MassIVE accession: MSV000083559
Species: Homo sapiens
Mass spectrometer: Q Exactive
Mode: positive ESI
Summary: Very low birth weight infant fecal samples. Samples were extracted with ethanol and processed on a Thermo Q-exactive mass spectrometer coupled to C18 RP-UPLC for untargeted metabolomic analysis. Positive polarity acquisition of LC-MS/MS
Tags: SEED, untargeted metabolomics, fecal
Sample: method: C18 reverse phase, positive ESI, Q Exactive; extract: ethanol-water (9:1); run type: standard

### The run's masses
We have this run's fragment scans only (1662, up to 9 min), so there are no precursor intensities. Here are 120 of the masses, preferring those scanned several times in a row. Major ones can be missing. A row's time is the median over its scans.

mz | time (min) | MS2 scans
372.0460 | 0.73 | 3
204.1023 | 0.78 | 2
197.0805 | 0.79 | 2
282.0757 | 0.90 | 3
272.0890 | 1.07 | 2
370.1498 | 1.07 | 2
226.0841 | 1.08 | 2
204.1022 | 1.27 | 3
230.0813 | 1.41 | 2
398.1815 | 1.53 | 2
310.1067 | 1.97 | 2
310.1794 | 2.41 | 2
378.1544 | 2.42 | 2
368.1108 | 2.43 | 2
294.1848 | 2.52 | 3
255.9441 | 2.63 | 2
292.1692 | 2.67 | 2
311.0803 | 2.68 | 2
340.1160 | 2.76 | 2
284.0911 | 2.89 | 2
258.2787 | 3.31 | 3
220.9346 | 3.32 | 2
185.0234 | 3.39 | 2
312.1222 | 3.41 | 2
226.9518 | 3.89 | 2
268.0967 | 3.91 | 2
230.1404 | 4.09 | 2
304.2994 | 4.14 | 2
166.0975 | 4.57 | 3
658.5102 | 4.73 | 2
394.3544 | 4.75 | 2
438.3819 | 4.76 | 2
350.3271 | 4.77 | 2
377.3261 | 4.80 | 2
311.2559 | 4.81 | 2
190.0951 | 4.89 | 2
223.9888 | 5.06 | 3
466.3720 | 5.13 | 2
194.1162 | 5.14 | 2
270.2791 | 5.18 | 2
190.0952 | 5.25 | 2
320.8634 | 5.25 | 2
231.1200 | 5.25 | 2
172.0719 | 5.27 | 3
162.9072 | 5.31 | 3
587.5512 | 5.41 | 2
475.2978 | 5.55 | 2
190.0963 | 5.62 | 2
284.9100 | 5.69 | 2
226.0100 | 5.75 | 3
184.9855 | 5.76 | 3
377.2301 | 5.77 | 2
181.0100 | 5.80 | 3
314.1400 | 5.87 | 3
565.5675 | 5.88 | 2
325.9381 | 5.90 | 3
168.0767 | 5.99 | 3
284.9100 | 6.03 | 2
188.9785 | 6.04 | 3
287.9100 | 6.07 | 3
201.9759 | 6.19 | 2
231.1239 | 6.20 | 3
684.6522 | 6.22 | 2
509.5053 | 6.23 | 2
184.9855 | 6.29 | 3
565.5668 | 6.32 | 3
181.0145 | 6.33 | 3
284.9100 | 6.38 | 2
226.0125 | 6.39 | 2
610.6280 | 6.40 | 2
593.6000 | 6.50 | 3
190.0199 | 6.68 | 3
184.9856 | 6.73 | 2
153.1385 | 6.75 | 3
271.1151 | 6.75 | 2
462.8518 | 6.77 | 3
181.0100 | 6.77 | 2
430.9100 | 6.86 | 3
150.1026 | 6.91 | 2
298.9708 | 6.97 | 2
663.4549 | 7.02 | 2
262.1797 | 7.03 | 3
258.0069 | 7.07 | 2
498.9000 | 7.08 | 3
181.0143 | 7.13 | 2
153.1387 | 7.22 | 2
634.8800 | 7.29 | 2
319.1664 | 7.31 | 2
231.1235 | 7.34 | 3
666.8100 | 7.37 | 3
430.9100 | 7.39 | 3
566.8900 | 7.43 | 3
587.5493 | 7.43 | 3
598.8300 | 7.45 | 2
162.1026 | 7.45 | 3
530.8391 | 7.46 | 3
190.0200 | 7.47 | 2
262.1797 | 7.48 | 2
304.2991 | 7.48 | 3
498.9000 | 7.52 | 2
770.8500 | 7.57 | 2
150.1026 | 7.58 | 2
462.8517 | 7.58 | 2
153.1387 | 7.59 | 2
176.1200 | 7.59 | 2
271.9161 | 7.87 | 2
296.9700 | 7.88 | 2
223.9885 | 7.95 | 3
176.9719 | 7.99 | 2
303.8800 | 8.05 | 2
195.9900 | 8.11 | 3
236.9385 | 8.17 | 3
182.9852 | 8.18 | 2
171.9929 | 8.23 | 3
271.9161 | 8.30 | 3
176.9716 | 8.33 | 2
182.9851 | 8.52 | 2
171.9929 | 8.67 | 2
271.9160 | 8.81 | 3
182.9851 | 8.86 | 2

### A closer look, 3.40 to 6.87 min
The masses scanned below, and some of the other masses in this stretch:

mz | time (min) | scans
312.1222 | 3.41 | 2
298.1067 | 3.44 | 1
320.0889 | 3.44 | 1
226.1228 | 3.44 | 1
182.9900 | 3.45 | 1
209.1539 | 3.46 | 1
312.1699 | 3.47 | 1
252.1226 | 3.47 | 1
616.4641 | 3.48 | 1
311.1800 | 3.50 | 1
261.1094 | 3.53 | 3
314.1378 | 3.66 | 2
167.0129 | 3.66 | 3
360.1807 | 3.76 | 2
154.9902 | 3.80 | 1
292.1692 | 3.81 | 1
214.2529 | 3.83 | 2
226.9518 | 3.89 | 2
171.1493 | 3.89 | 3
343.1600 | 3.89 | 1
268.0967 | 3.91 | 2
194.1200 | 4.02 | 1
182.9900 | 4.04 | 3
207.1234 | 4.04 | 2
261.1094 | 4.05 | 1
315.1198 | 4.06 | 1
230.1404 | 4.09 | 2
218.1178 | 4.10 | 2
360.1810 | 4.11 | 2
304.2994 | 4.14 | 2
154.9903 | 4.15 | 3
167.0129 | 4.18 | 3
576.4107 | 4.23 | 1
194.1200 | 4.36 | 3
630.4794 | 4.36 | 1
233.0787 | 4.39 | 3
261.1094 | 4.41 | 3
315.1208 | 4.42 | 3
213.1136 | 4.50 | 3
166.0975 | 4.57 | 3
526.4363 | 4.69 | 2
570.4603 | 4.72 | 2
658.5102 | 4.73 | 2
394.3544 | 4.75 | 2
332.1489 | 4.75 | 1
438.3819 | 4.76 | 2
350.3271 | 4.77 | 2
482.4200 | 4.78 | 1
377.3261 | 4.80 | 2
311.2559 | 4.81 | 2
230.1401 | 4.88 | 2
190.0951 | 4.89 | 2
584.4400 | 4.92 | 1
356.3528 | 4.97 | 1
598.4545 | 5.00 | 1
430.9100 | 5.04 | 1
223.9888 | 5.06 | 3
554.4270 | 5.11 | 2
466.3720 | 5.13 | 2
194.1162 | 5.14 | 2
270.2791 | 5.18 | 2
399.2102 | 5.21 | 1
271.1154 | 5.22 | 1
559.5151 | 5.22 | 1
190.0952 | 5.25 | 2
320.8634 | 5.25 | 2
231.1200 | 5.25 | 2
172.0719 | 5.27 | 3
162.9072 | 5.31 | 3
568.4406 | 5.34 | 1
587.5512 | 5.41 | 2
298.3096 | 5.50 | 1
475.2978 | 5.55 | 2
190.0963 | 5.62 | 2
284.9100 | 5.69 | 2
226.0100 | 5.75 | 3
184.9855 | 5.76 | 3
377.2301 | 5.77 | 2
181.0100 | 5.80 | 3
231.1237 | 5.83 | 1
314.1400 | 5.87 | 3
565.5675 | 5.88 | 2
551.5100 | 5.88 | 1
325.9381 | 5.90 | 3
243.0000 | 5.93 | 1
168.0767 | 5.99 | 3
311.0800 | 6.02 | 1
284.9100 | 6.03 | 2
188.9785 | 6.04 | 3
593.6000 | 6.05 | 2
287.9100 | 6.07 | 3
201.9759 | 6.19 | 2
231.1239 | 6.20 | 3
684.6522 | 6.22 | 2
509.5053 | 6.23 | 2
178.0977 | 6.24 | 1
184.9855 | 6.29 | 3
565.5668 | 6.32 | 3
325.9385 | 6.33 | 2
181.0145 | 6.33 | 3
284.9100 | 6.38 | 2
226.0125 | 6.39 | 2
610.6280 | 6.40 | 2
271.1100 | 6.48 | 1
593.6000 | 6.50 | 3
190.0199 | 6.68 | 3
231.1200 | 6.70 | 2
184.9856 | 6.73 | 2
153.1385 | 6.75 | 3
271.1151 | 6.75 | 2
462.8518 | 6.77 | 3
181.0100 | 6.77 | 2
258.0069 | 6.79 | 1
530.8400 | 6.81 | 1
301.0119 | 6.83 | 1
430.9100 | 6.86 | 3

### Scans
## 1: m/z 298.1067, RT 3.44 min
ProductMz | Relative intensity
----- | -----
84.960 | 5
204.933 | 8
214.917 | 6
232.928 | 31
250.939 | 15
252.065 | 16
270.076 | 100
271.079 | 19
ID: C17H16NO4+; most likely C17H15NO4 as [M+H]+. No structure assigned. Confidence 0.75.
Peak assignments:
  252.065 = C15H10NO3+ (loss of C2H6O)
  270.076 = C15H12NO4+ (loss of C2H4)

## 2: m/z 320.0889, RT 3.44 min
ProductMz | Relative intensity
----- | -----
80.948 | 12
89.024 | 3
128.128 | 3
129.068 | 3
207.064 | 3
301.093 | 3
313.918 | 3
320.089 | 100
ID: Elutes with scan 1, and together they fit one molecule, C17H15NO4, as [M+H]+ there and [M+Na]+ here. So this ion is probably C17H15NNaO4+.

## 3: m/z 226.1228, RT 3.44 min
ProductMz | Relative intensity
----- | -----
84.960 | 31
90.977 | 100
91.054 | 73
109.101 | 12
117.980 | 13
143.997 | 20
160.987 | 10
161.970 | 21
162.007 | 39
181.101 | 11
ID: Ion formula probably C15H16NO+. Much of the strong signal is not assigned to this ion.

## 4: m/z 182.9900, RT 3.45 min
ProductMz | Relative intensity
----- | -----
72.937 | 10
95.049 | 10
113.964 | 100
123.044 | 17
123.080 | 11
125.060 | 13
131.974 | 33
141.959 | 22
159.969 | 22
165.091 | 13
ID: Reads as inorganic or metal-containing ion. A better scan would help confirm this. Confidence 0.78.

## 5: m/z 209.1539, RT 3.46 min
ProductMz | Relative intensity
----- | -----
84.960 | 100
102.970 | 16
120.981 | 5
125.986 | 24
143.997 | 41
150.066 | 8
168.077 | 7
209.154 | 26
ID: Composition C13H21O2+; not identified further. A better scan would help confirm this. Much of the strong signal is not assigned to this ion.

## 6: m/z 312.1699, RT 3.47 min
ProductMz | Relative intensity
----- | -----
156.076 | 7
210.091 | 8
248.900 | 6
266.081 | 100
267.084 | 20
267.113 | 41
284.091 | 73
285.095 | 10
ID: Losses from the precursor: C2H7N to 267.113. Low-mass fragments fit 156.076 C6H10N3O2+.

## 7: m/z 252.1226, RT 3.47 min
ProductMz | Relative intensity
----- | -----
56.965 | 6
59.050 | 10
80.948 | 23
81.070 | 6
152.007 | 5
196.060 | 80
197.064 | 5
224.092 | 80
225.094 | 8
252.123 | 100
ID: [M+H]+ of C13H17NO4, probably CCOC(=O)c1cc(C(=O)OCC)c(C)nc1C. Confidence 0.73.
Peak assignments:
  59.050 = C3H7O+
  81.070 = C6H9+
  196.060 = C9H10NO4+ (loss of C4H8)
  224.092 = C11H14NO4+ (loss of C2H4)
  252.123 = precursor
Structure candidates for C13H17NO4 [M+H]+, most likely first:
  CCOC(=O)c1cc(C(=O)OCC)c(C)nc1C 0.73
  something else 0.27

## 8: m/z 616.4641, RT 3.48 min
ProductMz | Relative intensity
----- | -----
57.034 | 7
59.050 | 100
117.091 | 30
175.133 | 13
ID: [M+NH4]+ of C30H62O11, probably PPG (10), CC(O)COC(C)COC(C)COC(C)COC(C)COC(C)COC(C)COC(C)COC(C)COC(C)CO. Confidence 0.81. Class: Organooxygen compounds.
Peak assignments:
  57.034 = C3H5O+
  59.050 = C3H7O+
  117.091 = C6H13O2+
  175.133 = C9H19O3+
Structure candidates for C30H62O11 [M+NH4]+, most likely first:
  PPG (10), CC(O)COC(C)COC(C)COC(C)COC(C)COC(C)COC(C)COC(C)COC(C)COC(C)CO 0.81
  CC(O)COC(C)COC(C)COC(C)COC(C)COCC(C)OCC(C)OCC(C)OCC(C)OCC(C)O 0.06
  something else 0.13

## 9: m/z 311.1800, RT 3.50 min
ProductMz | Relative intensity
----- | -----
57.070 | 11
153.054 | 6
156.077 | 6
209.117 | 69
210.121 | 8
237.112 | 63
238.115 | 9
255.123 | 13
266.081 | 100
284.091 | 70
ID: Low-mass fragments fit 156.077 C6H10N3O2+, 57.070 C4H9+.

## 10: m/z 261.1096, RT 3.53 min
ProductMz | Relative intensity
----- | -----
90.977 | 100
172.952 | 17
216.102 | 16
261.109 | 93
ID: Reads as inorganic or metal-containing ion. Confidence 0.80.

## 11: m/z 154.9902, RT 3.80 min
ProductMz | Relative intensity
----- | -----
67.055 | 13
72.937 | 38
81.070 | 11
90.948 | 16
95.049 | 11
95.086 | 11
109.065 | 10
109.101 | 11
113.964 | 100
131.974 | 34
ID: Likely iron adduct ion: FeC4H7N2O+. Confidence 0.96.

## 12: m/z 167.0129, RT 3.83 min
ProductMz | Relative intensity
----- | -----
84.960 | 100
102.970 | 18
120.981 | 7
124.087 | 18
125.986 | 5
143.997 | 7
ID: Likely calcium adduct ion: CaC5H7N2O2+. Confidence 0.89.

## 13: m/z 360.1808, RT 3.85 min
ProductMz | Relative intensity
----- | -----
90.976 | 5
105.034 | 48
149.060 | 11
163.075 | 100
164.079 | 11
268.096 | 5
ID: [M+NH4]+ of C20H22O5; best candidate, uncertain: Di(propylene glycol) dibenzoate, CC(COCC(C)OC(=O)c1ccccc1)OC(=O)c1ccccc1. Confidence 0.62. Class: Benzene and substituted derivatives.
Peak assignments:
  105.034 = C7H5O+
  149.060 = C9H9O2+
  163.075 = C10H11O2+
Structure candidates for C20H22O5 [M+NH4]+, most likely first:
  Di(propylene glycol) dibenzoate, CC(COCC(C)OC(=O)c1ccccc1)OC(=O)c1ccccc1 0.62
  2-(2-benzoyloxypropoxy)propyl benzoate, CC(COC(=O)c1ccccc1)OCC(C)OC(=O)c1ccccc1 0.14
  2-(1-benzoyloxypropan-2-yloxy)propyl benzoate, CC(COC(=O)c1ccccc1)OC(C)COC(=O)c1ccccc1 0.06
  3-(3-benzoyloxypropoxy)propyl benzoate, O=C(OCCCOCCCOC(=O)c1ccccc1)c1ccccc1 0.04
  something else 0.14

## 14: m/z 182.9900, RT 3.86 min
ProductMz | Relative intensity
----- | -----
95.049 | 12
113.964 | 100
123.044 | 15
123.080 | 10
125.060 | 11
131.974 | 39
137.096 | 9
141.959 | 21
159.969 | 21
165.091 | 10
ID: Reads as inorganic or metal-containing ion. A better scan would help confirm this. Confidence 0.78.

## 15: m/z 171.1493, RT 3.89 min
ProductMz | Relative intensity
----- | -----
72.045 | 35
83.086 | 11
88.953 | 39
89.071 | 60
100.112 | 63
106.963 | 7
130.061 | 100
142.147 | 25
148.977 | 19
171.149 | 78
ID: C9H19N2O+; most likely C9H18N2O as [M+H]+. No structure assigned. Confidence 0.81.
Peak assignments:
  72.045 = C3H6NO+ (loss of C6H13N)
  83.086 = C6H11+ (loss of C3H8N2O)
  89.071 = C3H9N2O+ (loss of C6H10)
  100.112 = C6H14N+ (loss of C3H5NO)
  171.149 = precursor
Structure candidates for C9H18N2O [M+H]+, most likely first:
  2-amino-N-cyclohexylpropanamide, CC(N)C(=O)NC1CCCCC1 0.25
  1-Cyclohexyl-3-ethylurea, CCNC(=O)NC1CCCCC1 0.12
  something else 0.63

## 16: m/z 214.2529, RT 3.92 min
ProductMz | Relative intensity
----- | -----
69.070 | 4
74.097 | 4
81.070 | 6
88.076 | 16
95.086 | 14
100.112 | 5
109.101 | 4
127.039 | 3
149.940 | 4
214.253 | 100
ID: Ion formula probably C14H32N+.

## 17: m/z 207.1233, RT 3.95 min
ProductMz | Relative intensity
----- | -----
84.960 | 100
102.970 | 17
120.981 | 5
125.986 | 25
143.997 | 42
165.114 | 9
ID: Ion formula probably C10H15N4O+. The call may need more than this one scan. Much of the strong signal is not assigned to this ion.

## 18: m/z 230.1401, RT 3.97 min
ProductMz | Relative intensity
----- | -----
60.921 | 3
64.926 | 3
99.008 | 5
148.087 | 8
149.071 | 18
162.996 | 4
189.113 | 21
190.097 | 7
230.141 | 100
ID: Ion formula probably C12H16N5+. A better scan would help confirm this.

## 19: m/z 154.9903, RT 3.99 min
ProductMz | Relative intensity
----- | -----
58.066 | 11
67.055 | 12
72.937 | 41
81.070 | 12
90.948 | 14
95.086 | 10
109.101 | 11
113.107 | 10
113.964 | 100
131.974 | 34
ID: Likely iron adduct ion: FeC4H7N2O+. Confidence 0.96.

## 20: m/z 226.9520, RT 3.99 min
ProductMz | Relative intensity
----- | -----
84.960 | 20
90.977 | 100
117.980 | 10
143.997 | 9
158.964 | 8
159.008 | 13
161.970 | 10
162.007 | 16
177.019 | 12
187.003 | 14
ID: Reads as salt cluster ion. Confidence 0.94.

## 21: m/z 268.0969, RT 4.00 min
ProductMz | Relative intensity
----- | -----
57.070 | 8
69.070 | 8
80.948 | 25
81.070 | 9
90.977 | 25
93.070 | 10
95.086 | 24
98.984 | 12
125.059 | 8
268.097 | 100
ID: Ion formula probably C16H14NO3+. A better scan would help confirm this.

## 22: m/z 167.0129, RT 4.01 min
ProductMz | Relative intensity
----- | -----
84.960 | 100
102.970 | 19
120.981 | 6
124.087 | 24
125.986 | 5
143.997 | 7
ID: Likely calcium adduct ion: CaC5H7N2O2+. Confidence 0.89.

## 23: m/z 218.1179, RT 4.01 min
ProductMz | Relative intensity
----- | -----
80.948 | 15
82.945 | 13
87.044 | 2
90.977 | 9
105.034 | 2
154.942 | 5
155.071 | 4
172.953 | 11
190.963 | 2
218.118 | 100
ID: Low-mass fragments fit 87.044 C4H7O2+.

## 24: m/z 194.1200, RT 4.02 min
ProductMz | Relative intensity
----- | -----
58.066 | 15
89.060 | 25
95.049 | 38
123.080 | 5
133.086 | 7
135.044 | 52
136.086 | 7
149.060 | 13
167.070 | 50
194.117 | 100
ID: C11H16NO2+; most likely C11H15NO2 as [M+H]+. No structure assigned. Confidence 0.86.
Peak assignments:
  58.066 = C3H8N+
  95.049 = C6H7O+ (loss of C5H9NO)
  123.080 = C8H11O+ (loss of C3H5NO)
  135.044 = C8H7O2+ (loss of C3H9N)
  149.060 = C9H9O2+ (loss of C2H7N)
  194.117 = precursor

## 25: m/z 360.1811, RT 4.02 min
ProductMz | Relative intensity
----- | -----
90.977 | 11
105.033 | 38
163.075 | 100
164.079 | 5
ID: [M+NH4]+ of C20H22O5; best candidate, uncertain: Di(propylene glycol) dibenzoate, CC(COCC(C)OC(=O)c1ccccc1)OC(=O)c1ccccc1. Confidence 0.62. Class: Benzene and substituted derivatives.
Peak assignments:
  105.033 = C7H5O+
  163.075 = C10H11O2+
Structure candidates for C20H22O5 [M+NH4]+, most likely first:
  Di(propylene glycol) dibenzoate, CC(COCC(C)OC(=O)c1ccccc1)OC(=O)c1ccccc1 0.62
  2-(2-benzoyloxypropoxy)propyl benzoate, CC(COC(=O)c1ccccc1)OCC(C)OC(=O)c1ccccc1 0.14
  2-(1-benzoyloxypropan-2-yloxy)propyl benzoate, CC(COC(=O)c1ccccc1)OC(C)COC(=O)c1ccccc1 0.06
  3-(3-benzoyloxypropoxy)propyl benzoate, O=C(OCCCOCCCOC(=O)c1ccccc1)c1ccccc1 0.04
  something else 0.14

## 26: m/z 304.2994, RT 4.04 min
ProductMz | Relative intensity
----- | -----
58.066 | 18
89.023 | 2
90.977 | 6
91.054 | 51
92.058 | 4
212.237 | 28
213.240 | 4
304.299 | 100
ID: Tentatively Benzododecinium, CCCCCCCCCCCC[N+](C)(C)Cc1ccccc1 or a related isomer (C21H38N, [M]+). Confidence 0.54. Class: Benzene and substituted derivatives.
Peak assignments:
  58.066 = C3H8N+
  91.054 = C7H7+
  212.237 = C14H30N+ (loss of C7H8)
  304.299 = precursor

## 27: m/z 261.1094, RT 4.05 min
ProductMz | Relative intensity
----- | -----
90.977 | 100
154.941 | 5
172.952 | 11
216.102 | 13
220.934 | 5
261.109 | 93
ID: Composition C13H18NaO4+; not identified further. Another ion of the same compound would help confirm this. Much of the strong signal is not assigned to this ion.

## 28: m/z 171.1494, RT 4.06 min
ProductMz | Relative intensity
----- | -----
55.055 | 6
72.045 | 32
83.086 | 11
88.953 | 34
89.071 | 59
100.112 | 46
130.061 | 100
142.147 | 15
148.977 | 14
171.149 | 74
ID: C9H19N2O+; most likely C9H18N2O as [M+H]+. No structure assigned. Confidence 0.81.
Peak assignments:
  55.055 = C4H7+
  72.045 = C3H6NO+ (loss of C6H13N)
  83.086 = C6H11+ (loss of C3H8N2O)
  89.071 = C3H9N2O+ (loss of C6H10)
  100.112 = C6H14N+ (loss of C3H5NO)
  171.149 = precursor
Structure candidates for C9H18N2O [M+H]+, most likely first:
  2-amino-N-cyclohexylpropanamide, CC(N)C(=O)NC1CCCCC1 0.25
  1-Cyclohexyl-3-ethylurea, CCNC(=O)NC1CCCCC1 0.12
  something else 0.63

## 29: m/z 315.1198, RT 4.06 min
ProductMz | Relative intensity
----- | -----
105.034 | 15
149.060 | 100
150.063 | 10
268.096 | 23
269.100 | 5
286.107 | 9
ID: Tentative formulas, best first: C14H23N2O2S2+ 0.17.

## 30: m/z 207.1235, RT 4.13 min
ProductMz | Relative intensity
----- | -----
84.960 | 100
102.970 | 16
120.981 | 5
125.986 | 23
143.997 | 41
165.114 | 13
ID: Ion formula probably C10H15N4O+. Another ion of the same compound would help confirm this. Much of the strong signal is not assigned to this ion.

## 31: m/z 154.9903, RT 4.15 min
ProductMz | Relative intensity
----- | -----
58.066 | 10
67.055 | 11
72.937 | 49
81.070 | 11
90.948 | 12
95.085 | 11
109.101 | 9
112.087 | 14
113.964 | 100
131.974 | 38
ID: Likely iron adduct ion: FeC4H7N2O+. Confidence 0.94.

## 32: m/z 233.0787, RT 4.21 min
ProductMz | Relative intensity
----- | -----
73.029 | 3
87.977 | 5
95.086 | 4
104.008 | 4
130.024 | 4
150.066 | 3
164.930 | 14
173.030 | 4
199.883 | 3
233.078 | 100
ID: Composition C11H14NaO4+; not identified further. Another ion of the same compound would help confirm this.

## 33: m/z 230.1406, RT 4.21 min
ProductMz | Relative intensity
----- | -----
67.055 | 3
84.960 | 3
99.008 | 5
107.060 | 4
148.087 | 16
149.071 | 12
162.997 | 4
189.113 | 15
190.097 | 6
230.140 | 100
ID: Ion formula probably C12H16N5+.

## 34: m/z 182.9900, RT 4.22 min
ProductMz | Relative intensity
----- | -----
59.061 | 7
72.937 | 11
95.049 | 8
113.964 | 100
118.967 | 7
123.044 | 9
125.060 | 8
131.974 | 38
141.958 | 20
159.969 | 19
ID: Reads as inorganic or metal-containing ion. A better scan would help confirm this. Confidence 0.78.

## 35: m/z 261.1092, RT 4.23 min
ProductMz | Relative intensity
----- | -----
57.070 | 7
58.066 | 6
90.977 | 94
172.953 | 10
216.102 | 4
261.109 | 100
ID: Reads as inorganic or metal-containing ion. Confidence 0.80.

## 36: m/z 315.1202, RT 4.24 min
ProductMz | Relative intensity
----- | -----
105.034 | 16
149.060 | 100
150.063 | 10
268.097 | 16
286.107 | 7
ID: No annotation.

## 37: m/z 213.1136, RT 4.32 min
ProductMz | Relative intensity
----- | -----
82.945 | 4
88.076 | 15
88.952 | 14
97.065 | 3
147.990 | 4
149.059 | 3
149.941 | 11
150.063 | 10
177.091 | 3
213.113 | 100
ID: Ion formula probably C12H13N4+. Another ion of the same compound would help confirm this.

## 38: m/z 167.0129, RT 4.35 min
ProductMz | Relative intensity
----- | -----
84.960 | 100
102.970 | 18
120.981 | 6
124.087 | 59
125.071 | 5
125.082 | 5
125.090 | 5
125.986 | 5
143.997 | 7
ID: Likely calcium adduct ion: CaC5H7N2O2+. Confidence 0.89.

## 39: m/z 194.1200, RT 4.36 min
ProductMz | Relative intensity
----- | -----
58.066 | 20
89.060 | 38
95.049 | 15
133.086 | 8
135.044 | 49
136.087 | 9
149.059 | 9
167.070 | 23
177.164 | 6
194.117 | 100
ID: C11H16NO2+; most likely C11H15NO2 as [M+H]+. No structure assigned. Confidence 0.83.
Peak assignments:
  58.066 = C3H8N+
  95.049 = C6H7O+ (loss of C5H9NO)
  135.044 = C8H7O2+ (loss of C3H9N)
  149.059 = C9H9O2+ (loss of C2H7N)
  194.117 = precursor

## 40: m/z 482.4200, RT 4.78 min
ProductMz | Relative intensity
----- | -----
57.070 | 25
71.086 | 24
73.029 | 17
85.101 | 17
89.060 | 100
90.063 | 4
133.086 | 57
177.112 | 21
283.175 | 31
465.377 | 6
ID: Low-mass fragments fit 133.086 C6H13O3+, 89.060 C4H9O2+, 85.101 C6H13+, 73.029 C3H5O2+, 71.086 C5H11+, 57.070 C4H9+. Possible markers: 133.086 (polyethylene glycol unit), 89.060 (polyethylene glycol unit).

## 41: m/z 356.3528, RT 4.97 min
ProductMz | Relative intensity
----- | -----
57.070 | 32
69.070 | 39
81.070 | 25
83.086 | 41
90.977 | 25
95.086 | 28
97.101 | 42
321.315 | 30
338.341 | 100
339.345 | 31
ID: C22H46NO2+; most likely C22H45NO2 as [M+H]+. No structure assigned. Confidence 0.92. Class: Fatty Acyls.
Peak assignments:
  57.070 = C4H9+
  69.070 = C5H9+
  81.070 = C6H9+
  83.086 = C6H11+
  95.086 = C7H11+
  97.101 = C7H13+
  321.315 = C22H41O+ (loss of H2O + NH3)
  338.341 = C22H44NO+ (loss of H2O)

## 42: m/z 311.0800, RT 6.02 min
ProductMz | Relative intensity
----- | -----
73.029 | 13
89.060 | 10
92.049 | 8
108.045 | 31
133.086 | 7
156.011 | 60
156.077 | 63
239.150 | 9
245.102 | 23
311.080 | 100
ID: [M+H]+ of C12H14N4O4S, probably Sulfadimethoxine, COc1cc(NS(=O)(=O)c2ccc(N)cc2)nc(OC)n1. Confidence 0.75. Class: Benzene and substituted derivatives.
Peak assignments:
  73.029 = C3H5O2+
  89.060 = C4H9O2+
  92.049 = C6H6N+ (*c1ccc(N)cc1)
  108.045 = C6H6NO+
  156.011 = C6H6NO2S+ (*S(=O)(=O)c1ccc(N)cc1)
  156.077 = C6H10N3O2+ (*Nc1cc(OC)nc(OC)n1)
  245.102 = C12H13N4O2+ (loss of H2O2S)
  311.080 = precursor
Structure candidates for C12H14N4O4S [M+H]+, most likely first:
  Sulfadimethoxine, COc1cc(NS(=O)(=O)c2ccc(N)cc2)nc(OC)n1 0.75
  sulphamoprine, COc1cc(OC)nc(NS(=O)(=O)c2ccc(N)cc2)n1 0.09
  Sulfadoxine, COc1ncnc(NS(=O)(=O)c2ccc(N)cc2)c1OC 0.05
  something else 0.11

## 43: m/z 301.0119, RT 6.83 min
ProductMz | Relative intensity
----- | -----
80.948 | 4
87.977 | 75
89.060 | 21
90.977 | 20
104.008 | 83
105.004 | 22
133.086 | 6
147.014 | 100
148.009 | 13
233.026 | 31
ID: Low-mass fragments fit 89.060 C4H9O2+. Possible markers: 89.060 (polyethylene glycol unit).

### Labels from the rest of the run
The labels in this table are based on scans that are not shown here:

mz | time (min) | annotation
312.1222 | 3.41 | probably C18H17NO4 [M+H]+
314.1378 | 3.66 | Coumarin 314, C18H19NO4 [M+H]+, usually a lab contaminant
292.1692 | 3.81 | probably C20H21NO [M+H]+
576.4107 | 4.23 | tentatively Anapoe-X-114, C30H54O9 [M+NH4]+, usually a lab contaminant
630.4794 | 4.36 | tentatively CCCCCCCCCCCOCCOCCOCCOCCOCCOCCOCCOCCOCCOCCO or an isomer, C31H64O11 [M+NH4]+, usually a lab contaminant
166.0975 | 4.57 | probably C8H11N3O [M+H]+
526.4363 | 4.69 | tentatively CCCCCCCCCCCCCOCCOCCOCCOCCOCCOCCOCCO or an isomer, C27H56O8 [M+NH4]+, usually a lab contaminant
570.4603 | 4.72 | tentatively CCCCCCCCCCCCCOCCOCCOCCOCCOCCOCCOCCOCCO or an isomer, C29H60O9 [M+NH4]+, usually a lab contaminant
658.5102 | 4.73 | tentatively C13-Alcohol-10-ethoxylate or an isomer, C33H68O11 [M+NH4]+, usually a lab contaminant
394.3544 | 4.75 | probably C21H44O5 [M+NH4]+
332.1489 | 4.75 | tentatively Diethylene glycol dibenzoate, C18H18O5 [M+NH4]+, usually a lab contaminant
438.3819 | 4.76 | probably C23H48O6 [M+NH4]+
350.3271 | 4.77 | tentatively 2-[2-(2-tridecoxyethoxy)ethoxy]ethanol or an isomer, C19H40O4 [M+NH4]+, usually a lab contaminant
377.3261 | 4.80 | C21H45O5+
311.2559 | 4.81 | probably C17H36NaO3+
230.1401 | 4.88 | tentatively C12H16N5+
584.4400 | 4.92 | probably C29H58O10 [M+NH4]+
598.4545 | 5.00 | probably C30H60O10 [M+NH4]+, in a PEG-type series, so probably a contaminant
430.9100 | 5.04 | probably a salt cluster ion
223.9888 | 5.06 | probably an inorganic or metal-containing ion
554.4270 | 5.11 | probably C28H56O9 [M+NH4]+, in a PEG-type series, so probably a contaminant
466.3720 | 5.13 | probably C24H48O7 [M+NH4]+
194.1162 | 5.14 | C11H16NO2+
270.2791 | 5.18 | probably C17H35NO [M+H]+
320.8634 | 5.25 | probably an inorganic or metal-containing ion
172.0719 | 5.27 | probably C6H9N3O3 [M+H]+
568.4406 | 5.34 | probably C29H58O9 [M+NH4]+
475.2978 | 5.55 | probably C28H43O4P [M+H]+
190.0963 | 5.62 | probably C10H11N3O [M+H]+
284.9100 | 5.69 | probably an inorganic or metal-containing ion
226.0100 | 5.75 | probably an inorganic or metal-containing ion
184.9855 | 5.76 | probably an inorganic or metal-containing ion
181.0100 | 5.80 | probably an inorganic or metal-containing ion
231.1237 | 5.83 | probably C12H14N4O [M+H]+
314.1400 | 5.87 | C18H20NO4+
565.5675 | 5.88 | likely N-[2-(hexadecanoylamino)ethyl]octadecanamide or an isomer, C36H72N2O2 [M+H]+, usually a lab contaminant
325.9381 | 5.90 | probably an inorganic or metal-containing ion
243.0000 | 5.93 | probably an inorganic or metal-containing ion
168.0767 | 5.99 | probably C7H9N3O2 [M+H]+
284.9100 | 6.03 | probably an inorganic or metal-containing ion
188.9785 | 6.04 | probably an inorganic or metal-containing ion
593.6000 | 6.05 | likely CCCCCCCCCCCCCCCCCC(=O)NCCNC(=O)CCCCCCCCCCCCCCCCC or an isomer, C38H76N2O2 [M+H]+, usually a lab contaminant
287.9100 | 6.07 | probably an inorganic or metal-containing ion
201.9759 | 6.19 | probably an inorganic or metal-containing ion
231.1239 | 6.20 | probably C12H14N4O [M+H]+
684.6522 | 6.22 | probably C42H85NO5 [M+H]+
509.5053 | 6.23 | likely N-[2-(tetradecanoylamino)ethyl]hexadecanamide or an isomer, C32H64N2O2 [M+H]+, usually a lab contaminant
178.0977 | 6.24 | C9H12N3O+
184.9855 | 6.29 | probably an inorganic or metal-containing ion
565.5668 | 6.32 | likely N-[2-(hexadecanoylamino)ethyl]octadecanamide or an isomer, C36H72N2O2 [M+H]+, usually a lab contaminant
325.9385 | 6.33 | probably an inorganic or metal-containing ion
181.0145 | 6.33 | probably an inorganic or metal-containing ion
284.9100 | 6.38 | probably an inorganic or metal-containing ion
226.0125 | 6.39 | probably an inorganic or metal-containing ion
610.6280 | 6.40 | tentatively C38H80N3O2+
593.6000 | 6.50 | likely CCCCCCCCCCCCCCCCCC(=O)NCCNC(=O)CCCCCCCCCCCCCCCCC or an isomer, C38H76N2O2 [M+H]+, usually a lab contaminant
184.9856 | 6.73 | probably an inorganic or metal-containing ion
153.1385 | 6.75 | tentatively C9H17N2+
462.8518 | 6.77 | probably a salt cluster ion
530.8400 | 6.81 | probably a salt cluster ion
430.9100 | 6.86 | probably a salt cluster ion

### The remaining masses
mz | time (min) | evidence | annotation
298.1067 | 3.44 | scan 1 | probably C17H15NO4 [M+H]+
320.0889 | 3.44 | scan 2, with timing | probably [M+Na]+ of the molecule that gives 298.1067 (C17H15NO4)
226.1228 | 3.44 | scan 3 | tentatively C15H16NO+ (the spectrum may be mixed)
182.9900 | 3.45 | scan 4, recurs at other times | probably an inorganic or metal-containing ion (perhaps background, or a peak's tail)
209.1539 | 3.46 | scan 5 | probably C13H21O2+ (the spectrum may be mixed)
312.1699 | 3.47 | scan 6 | unassigned
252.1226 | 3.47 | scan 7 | likely CCOC(=O)c1cc(C(=O)OCC)c(C)nc1C, C13H17NO4 [M+H]+
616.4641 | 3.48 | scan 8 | likely PPG (10), C30H62O11 [M+NH4]+, usually a lab contaminant
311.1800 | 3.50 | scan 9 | unassigned
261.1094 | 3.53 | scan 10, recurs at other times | probably an inorganic or metal-containing ion (perhaps background, or a peak's tail)
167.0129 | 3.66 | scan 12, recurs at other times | probably a calcium adduct ion (perhaps background, or a peak's tail)
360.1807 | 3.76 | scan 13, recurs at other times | tentatively Di(propylene glycol) dibenzoate, C20H22O5 [M+NH4]+, usually a lab contaminant (perhaps background, or a peak's tail)
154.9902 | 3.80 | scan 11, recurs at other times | probably an iron adduct ion (perhaps background, or a peak's tail)
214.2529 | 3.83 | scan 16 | tentatively C14H32N+
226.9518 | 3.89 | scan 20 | probably a salt cluster ion
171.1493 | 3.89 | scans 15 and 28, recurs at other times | probably C9H18N2O [M+H]+ (perhaps background, or a peak's tail)
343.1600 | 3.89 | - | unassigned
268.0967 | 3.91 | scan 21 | tentatively C16H14NO3+
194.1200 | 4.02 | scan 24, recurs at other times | probably C11H15NO2 [M+H]+ (perhaps background, or a peak's tail)
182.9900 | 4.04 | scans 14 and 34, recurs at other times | probably an inorganic or metal-containing ion (perhaps background, or a peak's tail)
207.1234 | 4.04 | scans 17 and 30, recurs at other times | tentatively C10H15N4O+ (the spectrum may be mixed) (perhaps background, or a peak's tail)
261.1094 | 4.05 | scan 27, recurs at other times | probably C13H18NaO4+ (the spectrum may be mixed) (perhaps background, or a peak's tail)
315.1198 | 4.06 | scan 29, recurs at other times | unassigned (perhaps background, or a peak's tail)
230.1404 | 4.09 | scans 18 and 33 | tentatively C12H16N5+
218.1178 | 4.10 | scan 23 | unassigned
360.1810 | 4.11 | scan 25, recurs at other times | tentatively Di(propylene glycol) dibenzoate, C20H22O5 [M+NH4]+, usually a lab contaminant (perhaps background, or a peak's tail)
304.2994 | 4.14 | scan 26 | tentatively Benzododecinium or an isomer, C21H38N [M]+, usually a lab contaminant
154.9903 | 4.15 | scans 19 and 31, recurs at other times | probably an iron adduct ion (perhaps background, or a peak's tail)
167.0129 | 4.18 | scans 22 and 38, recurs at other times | probably a calcium adduct ion (perhaps background, or a peak's tail)
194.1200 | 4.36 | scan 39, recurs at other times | probably C11H15NO2 [M+H]+ (perhaps background, or a peak's tail)
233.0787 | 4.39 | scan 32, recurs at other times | probably C11H14NaO4+ (perhaps background, or a peak's tail)
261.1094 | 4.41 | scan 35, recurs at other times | probably an inorganic or metal-containing ion (perhaps background, or a peak's tail)
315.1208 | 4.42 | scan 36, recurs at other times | unassigned (perhaps background, or a peak's tail)
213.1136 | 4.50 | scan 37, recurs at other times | tentatively C12H13N4+ (perhaps background, or a peak's tail)
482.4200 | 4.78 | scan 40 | unassigned
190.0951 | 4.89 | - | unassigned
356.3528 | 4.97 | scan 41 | probably C22H45NO2 [M+H]+
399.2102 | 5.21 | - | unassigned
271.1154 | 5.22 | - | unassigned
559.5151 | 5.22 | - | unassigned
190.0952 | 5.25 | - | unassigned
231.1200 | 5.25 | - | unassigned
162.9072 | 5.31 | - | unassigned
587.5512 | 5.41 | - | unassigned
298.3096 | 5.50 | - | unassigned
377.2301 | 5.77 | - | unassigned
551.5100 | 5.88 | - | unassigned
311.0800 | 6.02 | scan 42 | likely Sulfadimethoxine, C12H14N4O4S [M+H]+, often an added standard
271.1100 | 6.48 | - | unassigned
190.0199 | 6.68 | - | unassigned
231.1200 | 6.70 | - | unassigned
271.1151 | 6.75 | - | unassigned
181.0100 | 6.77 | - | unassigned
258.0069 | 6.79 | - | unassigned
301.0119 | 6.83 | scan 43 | unassigned

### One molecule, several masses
- At 3.44 min, 2 masses probably come from one molecule, C17H15NO4: 298.1067 [M+H]+ and 320.0889 [M+Na]+.